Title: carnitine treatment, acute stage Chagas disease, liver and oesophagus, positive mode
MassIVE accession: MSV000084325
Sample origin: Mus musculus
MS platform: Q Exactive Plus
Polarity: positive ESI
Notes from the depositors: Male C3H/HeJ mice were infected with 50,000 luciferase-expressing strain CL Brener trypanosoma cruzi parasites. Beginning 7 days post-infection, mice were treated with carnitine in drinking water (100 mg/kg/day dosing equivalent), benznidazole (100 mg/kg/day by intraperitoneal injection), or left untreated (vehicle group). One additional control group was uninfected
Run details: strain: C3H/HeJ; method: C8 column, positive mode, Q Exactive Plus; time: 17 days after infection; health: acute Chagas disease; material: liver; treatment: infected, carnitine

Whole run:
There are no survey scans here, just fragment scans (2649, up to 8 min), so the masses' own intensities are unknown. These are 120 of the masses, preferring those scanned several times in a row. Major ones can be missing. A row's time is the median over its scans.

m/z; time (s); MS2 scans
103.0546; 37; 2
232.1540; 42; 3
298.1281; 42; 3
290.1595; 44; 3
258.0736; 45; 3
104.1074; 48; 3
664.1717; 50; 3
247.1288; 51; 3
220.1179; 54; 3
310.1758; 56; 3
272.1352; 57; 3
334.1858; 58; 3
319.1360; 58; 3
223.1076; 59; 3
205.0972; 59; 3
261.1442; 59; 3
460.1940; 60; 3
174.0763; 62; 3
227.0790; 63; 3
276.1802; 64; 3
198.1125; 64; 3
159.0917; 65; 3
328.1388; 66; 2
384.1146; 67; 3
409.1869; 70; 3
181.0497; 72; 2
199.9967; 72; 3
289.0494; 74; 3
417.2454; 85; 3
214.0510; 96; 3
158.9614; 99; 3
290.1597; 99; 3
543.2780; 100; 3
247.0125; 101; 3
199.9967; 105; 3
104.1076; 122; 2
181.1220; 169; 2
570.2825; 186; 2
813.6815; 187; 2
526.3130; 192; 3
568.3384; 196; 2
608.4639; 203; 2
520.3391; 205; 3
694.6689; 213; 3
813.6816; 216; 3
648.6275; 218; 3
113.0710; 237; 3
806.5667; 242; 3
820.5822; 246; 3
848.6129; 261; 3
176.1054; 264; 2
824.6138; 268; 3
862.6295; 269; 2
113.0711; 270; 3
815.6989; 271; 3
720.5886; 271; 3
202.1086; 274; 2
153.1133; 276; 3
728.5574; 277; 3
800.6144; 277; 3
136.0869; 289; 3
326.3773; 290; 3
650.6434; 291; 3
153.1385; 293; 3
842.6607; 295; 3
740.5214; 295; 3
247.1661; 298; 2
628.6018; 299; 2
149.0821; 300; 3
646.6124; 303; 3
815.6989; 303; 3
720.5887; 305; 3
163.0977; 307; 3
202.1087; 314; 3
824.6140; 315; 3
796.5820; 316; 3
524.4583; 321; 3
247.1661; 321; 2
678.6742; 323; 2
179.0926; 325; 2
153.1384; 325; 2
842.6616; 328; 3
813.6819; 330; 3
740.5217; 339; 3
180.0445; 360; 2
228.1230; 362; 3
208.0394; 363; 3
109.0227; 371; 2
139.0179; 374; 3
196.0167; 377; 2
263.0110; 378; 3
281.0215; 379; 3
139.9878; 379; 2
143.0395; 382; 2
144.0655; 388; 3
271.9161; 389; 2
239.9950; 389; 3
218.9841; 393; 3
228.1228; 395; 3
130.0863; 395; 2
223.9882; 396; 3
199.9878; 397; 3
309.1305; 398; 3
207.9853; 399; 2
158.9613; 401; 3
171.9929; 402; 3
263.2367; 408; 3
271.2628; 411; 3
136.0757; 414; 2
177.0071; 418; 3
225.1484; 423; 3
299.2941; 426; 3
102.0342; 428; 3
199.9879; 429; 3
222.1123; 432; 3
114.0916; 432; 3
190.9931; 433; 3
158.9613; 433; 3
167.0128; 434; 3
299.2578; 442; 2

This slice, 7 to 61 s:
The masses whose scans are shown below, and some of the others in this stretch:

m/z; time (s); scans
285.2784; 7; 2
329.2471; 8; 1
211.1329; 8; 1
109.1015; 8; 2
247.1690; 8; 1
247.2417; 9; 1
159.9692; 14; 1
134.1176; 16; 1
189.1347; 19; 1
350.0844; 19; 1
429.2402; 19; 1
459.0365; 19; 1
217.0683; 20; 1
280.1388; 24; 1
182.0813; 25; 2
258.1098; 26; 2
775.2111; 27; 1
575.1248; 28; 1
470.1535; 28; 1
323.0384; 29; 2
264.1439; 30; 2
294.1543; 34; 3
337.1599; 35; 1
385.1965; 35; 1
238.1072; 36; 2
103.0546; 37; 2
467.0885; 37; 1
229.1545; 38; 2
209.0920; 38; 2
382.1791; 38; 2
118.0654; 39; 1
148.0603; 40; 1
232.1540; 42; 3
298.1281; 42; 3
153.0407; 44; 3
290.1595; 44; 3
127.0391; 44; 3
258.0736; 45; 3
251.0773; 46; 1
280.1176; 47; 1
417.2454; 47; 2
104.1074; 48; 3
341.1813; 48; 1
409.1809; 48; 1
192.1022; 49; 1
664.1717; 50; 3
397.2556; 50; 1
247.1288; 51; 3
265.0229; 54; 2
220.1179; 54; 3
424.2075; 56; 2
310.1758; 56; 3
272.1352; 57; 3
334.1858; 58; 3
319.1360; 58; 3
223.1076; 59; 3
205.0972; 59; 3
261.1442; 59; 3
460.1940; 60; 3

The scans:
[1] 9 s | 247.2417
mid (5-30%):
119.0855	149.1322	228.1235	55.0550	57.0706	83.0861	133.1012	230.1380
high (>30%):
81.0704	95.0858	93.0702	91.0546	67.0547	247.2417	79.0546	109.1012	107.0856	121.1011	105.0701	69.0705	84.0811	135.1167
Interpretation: Small ions: 95.0858 C7H11+, 93.0702 C7H9+, 91.0546 C7H7+, 81.0704 C6H9+, 67.0547 C5H7+. Commonly read as 91.0546 (benzyl or tropylium), though other structures fit. No confident formula. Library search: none.

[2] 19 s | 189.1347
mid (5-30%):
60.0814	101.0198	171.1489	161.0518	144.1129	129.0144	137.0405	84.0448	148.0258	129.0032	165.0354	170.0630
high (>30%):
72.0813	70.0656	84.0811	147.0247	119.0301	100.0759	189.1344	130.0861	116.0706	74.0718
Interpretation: Fragment formulas: 130.0861 C6H12NO2+, 116.0706 C5H10NO2+, 100.0759 C5H10NO+, 84.0811 C5H10N+, 72.0813 C4H10N+, 70.0656 C4H8N+. Ion formula C7H17N4O2+; adduct and structure open.

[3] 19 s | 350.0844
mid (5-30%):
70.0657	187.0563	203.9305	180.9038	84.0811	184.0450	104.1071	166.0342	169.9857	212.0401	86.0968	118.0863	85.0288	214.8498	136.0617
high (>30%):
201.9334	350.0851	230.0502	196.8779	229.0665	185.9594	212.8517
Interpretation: Small ions: 118.0863 C5H12NO2+, 104.1071 C5H14NO+, 86.0968 C5H12N+, 84.0811 C5H10N+, 70.0657 C4H8N+. Commonly read as 84.0811 (lysine or pipecolate immonium), 70.0657 (proline immonium), though other structures fit. No confident formula. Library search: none.

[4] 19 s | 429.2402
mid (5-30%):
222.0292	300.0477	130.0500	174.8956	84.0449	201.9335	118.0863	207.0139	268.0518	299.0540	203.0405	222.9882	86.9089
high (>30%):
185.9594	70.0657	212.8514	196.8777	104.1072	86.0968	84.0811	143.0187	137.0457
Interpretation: Small ions: 130.0500 C5H8NO3+, 104.1072 C5H14NO+, 86.0968 C5H12N+, 84.0811 C5H10N+, 70.0657 C4H8N+. Commonly read as 104.1072 (choline), 84.0811 (lysine or pipecolate immonium), 70.0657 (proline immonium), though other structures fit. No confident formula. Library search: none.

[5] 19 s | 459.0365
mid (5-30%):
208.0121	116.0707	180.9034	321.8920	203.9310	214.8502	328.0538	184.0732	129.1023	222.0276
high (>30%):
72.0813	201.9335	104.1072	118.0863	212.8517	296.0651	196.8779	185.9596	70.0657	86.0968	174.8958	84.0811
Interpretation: Small ions: 118.0863 C5H12NO2+, 104.1072 C5H14NO+, 86.0968 C5H12N+, 72.0813 C4H10N+, 70.0657 C4H8N+. Commonly read as 104.1072 (choline), 70.0657 (proline immonium), though other structures fit. No confident formula. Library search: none.

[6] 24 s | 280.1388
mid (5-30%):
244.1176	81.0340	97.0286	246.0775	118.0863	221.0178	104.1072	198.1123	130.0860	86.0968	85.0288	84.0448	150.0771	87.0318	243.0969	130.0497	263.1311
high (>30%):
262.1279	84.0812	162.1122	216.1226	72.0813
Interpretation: Fragment formulas: 262.1279 C11H20NO6+, 162.1122 C7H16NO3+, 84.0812 C5H10N+. Likely formula C11H21NO7 ([M+H]+, ion C11H22NO7+).
Possible structures for C11H21NO7 [M+H]+ (probability):
N-(1-Deoxy-1-fructosyl)valine, CC(C)C(NCC1(O)OC(CO)C(O)C1O)C(=O)O (0.07)
CC(C)C(N)C(=O)OCC(=O)C(O)C(O)C(O)CO (0.07)
N-(1-deoxy-fructopyranos-1-yl)-valine betaine, CC(C)C(NCC1(O)OCC(O)C(O)C1O)C(=O)O (0.07)
CC(C)C(NCC(=O)C(O)C(O)C(O)CO)C(=O)O (0.06)
CC(C)C(N)C(=O)OCC1(O)OC(CO)C(O)C1O (0.03)
none of these (0.70)

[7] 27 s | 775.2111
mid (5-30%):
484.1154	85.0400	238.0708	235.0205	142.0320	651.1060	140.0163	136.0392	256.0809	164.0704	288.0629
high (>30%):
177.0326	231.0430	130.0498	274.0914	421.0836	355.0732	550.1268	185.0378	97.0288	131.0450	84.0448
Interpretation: Small ions: 130.0498 C5H8NO3+, 97.0288 C5H5O2+, 85.0400 C3H5N2O+, 84.0448 C4H6NO+. Commonly read as 84.0448 (glutamate or glutamine fragment), though other structures fit. No confident formula. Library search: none.

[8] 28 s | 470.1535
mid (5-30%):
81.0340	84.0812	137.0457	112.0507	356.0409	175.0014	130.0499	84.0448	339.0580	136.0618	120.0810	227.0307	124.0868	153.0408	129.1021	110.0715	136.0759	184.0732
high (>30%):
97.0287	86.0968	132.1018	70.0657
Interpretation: Small ions: 97.0287 C5H5O2+, 86.0968 C5H12N+, 84.0812 C5H10N+, 81.0340 C5H5O+, 70.0657 C4H8N+. Commonly read as 84.0812 (lysine or pipecolate immonium), 70.0657 (proline immonium), though other structures fit. No confident formula. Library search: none.

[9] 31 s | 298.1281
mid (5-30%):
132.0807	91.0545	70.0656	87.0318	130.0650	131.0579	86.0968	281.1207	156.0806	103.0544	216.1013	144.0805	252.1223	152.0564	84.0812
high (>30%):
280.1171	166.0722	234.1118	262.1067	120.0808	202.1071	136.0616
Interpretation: Fragments: 280.1171 C14H18NO5+, 166.0722 C5H12NO5+. Likely formula C14H19NO6 ([M+H]+, ion C14H20NO6+).
Possible structures for C14H19NO6 [M+H]+ (probability):
O=C(O)C(Cc1ccccc1)NCC(=O)C(O)C(O)CO (0.17)
O=C(O)C(Cc1ccccc1)NCC1(O)OCC(O)C1O (0.14)
none of these (0.69)

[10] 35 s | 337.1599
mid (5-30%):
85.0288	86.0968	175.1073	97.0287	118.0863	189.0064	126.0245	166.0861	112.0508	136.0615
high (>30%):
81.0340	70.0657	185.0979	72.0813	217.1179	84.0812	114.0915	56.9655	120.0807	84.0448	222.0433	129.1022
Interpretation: Precursor loses C6H10O5 to 175.1073. Small ions: 120.0807 C8H10N+, 84.0812 C5H10N+, 81.0340 C5H5O+, 72.0813 C4H10N+, 70.0657 C4H8N+. Commonly read as 120.0807 (phenylalanine immonium), 84.0812 (lysine or pipecolate immonium), 70.0657 (proline immonium), though other structures fit. No confident formula. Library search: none.

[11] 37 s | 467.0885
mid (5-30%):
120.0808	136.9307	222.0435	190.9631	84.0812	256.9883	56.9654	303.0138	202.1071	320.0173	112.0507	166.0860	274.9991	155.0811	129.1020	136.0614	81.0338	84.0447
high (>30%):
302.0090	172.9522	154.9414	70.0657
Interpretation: Small ions: 120.0808 C8H10N+, 84.0812 C5H10N+, 84.0447 C4H6NO+, 81.0338 C5H5O+, 70.0657 C4H8N+. Commonly read as 120.0808 (phenylalanine immonium), 70.0657 (proline immonium), though other structures fit. No confident formula. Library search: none.

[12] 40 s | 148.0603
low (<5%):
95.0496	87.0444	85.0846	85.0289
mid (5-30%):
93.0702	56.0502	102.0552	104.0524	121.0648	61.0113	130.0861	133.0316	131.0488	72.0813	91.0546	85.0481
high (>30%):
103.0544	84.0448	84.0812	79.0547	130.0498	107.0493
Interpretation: Precursor loses H2O to 130.0498, CH2O2 to 102.0552, CH2O2 + H2O to 84.0448. Assigned ions: 130.0498 C5H8NO3+, 84.0448 C4H6NO+, 56.0502 C3H6N+. Ion formula C5H10NO4+; adduct and structure open. Some main peaks are unassigned, so the spectrum may be mixed.

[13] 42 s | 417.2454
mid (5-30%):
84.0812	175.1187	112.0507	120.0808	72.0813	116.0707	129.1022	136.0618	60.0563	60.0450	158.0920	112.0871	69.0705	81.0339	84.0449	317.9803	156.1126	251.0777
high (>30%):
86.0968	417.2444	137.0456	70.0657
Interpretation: Peaks explained: 86.0968 C5H12N+, 70.0657 C4H8N+. Likely formula C17H32N6O6 ([M+H]+, ion C17H33N6O6+).

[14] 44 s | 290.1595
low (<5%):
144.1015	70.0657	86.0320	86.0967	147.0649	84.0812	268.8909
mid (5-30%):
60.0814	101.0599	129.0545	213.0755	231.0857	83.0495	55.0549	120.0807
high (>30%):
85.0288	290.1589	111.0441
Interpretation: Fragments: 111.0441 C6H7O2+, 101.0599 C5H9O2+, 85.0288 C4H5O2+, 60.0814 C3H10N+. CAR 6:1;O2, C13H23NO6, [M+H]+ (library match). The places of the oxygens and of any double bond are not determined.

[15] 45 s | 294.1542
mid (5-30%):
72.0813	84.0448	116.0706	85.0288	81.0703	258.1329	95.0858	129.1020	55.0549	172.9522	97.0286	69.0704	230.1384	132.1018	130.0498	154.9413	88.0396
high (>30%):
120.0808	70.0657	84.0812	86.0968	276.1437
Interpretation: Assigned product ions: 120.0808 C8H10N+, 84.0812 C5H10N+, 70.0657 C4H8N+. Ion formula C12H24NO7+; adduct and structure open.

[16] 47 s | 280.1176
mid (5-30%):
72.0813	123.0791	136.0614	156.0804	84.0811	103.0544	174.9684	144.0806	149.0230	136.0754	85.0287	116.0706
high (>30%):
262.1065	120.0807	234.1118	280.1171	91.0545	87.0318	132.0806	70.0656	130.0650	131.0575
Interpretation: This mass peaks at the same time as that of scan 9, and together they fit one molecule, C14H19NO6, as [M+H]+ there and [M+H-H2O]+ here. That would make the ion C14H18NO5+.
Possible structures for C14H19NO6 [M+H-H2O]+ (probability):
O=C(O)C(Cc1ccccc1)NCC(=O)C(O)C(O)CO (0.27)
O=C(O)C(Cc1ccccc1)NCC1(O)OCC(O)C1O (0.11)
none of these (0.62)

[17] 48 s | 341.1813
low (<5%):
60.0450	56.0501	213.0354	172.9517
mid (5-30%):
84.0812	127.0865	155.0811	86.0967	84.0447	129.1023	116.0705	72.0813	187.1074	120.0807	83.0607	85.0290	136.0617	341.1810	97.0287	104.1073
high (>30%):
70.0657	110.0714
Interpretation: Candidate ion formulas, none certain: C15H25N4O5+ 0.79. If right, neutral C15H24N4O5, [M+H]+. Assuming C15H25N4O5+: assigned ions: 110.0714 C5H8N3+, 70.0657 C4H8N+. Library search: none.

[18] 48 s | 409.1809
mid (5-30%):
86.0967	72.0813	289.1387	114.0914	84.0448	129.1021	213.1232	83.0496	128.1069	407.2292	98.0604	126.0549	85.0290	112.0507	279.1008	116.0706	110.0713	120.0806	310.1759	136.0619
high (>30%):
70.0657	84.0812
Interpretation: Peaks explained: 86.0967 C5H12N+, 84.0812 C5H10N+, 70.0657 C4H8N+. Likely formula C16H28N2O10 ([M+H]+, ion C16H29N2O10+).
Possible structures for C16H28N2O10 [M+H]+ (probability):
N-(1-deoxyfructos-1-yl)-valyl-glutamate, CC(C)C(NCC1(O)OCC(O)C(O)C1O)C(=O)NC(CCC(=O)O)C(=O)O (0.44)
COC(=O)C(CC(=O)O)NC(=O)C(NCC1(O)OCC(O)C(O)C1O)C(C)C (in silico) (0.04)
none of these (0.52)

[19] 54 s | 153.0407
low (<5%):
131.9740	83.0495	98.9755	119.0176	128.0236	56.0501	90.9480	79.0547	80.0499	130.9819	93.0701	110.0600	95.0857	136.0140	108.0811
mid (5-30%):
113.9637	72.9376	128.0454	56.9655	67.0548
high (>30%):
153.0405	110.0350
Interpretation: Precursor loses HNCO to 110.0350. Likely formula C5H4N4O2 ([M+H]+, ion C5H5N4O2+).

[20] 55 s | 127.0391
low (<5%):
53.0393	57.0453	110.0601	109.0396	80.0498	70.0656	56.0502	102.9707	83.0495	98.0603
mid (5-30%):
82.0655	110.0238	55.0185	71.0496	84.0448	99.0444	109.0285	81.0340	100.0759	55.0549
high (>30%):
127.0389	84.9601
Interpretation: Precursor loses H2O to 109.0285, CO to 99.0444, CH2O2 to 81.0340, C2H2O3 to 53.0393. Best ion formula, uncertain: C6H7O3+. A better scan would help confirm this.

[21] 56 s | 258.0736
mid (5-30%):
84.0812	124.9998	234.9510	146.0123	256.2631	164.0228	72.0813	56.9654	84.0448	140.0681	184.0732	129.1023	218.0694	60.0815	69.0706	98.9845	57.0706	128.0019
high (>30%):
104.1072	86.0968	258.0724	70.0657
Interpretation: Ion formula C12H13NNaO4+; adduct and structure open. This ion alone may not settle the call.

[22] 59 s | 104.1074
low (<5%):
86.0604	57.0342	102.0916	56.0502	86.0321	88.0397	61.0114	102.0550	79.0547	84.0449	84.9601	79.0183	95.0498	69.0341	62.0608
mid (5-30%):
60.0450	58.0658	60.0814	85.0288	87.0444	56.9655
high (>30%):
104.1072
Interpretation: Precursor loses C2H6O to 58.0658. Assigned product ions: 60.0450 C2H6NO+, 58.0658 C3H8N+. Best ion formula, uncertain: C5H14NO+.

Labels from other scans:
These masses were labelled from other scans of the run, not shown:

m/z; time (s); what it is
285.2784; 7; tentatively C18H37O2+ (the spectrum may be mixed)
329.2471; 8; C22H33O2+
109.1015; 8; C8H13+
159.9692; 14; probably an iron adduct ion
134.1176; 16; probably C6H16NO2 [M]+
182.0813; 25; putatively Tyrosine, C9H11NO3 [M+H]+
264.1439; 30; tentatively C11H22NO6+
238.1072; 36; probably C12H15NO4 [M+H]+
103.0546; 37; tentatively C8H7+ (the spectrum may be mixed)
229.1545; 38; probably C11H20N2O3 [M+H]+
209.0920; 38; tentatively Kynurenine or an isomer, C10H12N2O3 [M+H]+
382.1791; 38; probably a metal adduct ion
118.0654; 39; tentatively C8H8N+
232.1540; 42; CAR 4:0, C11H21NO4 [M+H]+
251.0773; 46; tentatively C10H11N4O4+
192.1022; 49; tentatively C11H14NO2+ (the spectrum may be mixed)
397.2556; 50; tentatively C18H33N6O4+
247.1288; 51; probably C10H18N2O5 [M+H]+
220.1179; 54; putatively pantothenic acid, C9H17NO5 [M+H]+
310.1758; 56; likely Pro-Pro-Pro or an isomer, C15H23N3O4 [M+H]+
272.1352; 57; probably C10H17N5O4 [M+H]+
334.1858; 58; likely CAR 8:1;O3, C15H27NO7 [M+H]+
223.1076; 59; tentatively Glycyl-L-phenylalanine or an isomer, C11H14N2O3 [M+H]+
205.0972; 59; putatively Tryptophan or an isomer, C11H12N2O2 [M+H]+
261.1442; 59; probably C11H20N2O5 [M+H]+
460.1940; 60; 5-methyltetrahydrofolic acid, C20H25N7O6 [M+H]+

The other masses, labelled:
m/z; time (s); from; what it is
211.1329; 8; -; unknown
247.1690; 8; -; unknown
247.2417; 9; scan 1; unknown
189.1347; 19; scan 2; C7H17N4O2+
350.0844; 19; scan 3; unknown
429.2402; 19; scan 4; unknown
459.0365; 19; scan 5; unknown
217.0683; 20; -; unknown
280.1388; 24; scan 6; probably C11H21NO7 [M+H]+
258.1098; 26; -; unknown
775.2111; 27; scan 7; unknown
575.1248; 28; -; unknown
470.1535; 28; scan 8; unknown
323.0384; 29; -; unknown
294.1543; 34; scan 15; C12H24NO7+
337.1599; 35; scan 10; unknown
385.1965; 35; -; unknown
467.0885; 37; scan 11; unknown
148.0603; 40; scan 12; probably C5H10NO4+ (the spectrum may be mixed)
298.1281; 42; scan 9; probably C14H19NO6 [M+H]+
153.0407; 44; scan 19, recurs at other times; probably C5H4N4O2 [M+H]+ (perhaps background, or a peak's tail)
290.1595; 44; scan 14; putatively CAR 6:1;O2, C13H23NO6 [M+H]+
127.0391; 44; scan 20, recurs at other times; tentatively C6H7O3+ (perhaps background, or a peak's tail)
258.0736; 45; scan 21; probably C12H13NNaO4+
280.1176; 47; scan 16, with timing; probably [M+H-H2O]+ of the molecule that gives 298.1281 (C14H19NO6)
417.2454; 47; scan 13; probably C17H32N6O6 [M+H]+
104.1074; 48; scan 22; tentatively C5H14NO+
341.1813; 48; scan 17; unknown
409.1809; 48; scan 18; probably C16H28N2O10 [M+H]+
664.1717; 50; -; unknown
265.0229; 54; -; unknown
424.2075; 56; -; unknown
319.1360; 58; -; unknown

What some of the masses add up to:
- At 42 s, 2 masses probably come from one molecule, C14H19NO6: 298.1281 [M+H]+ and 280.1176 [M+H-H2O]+.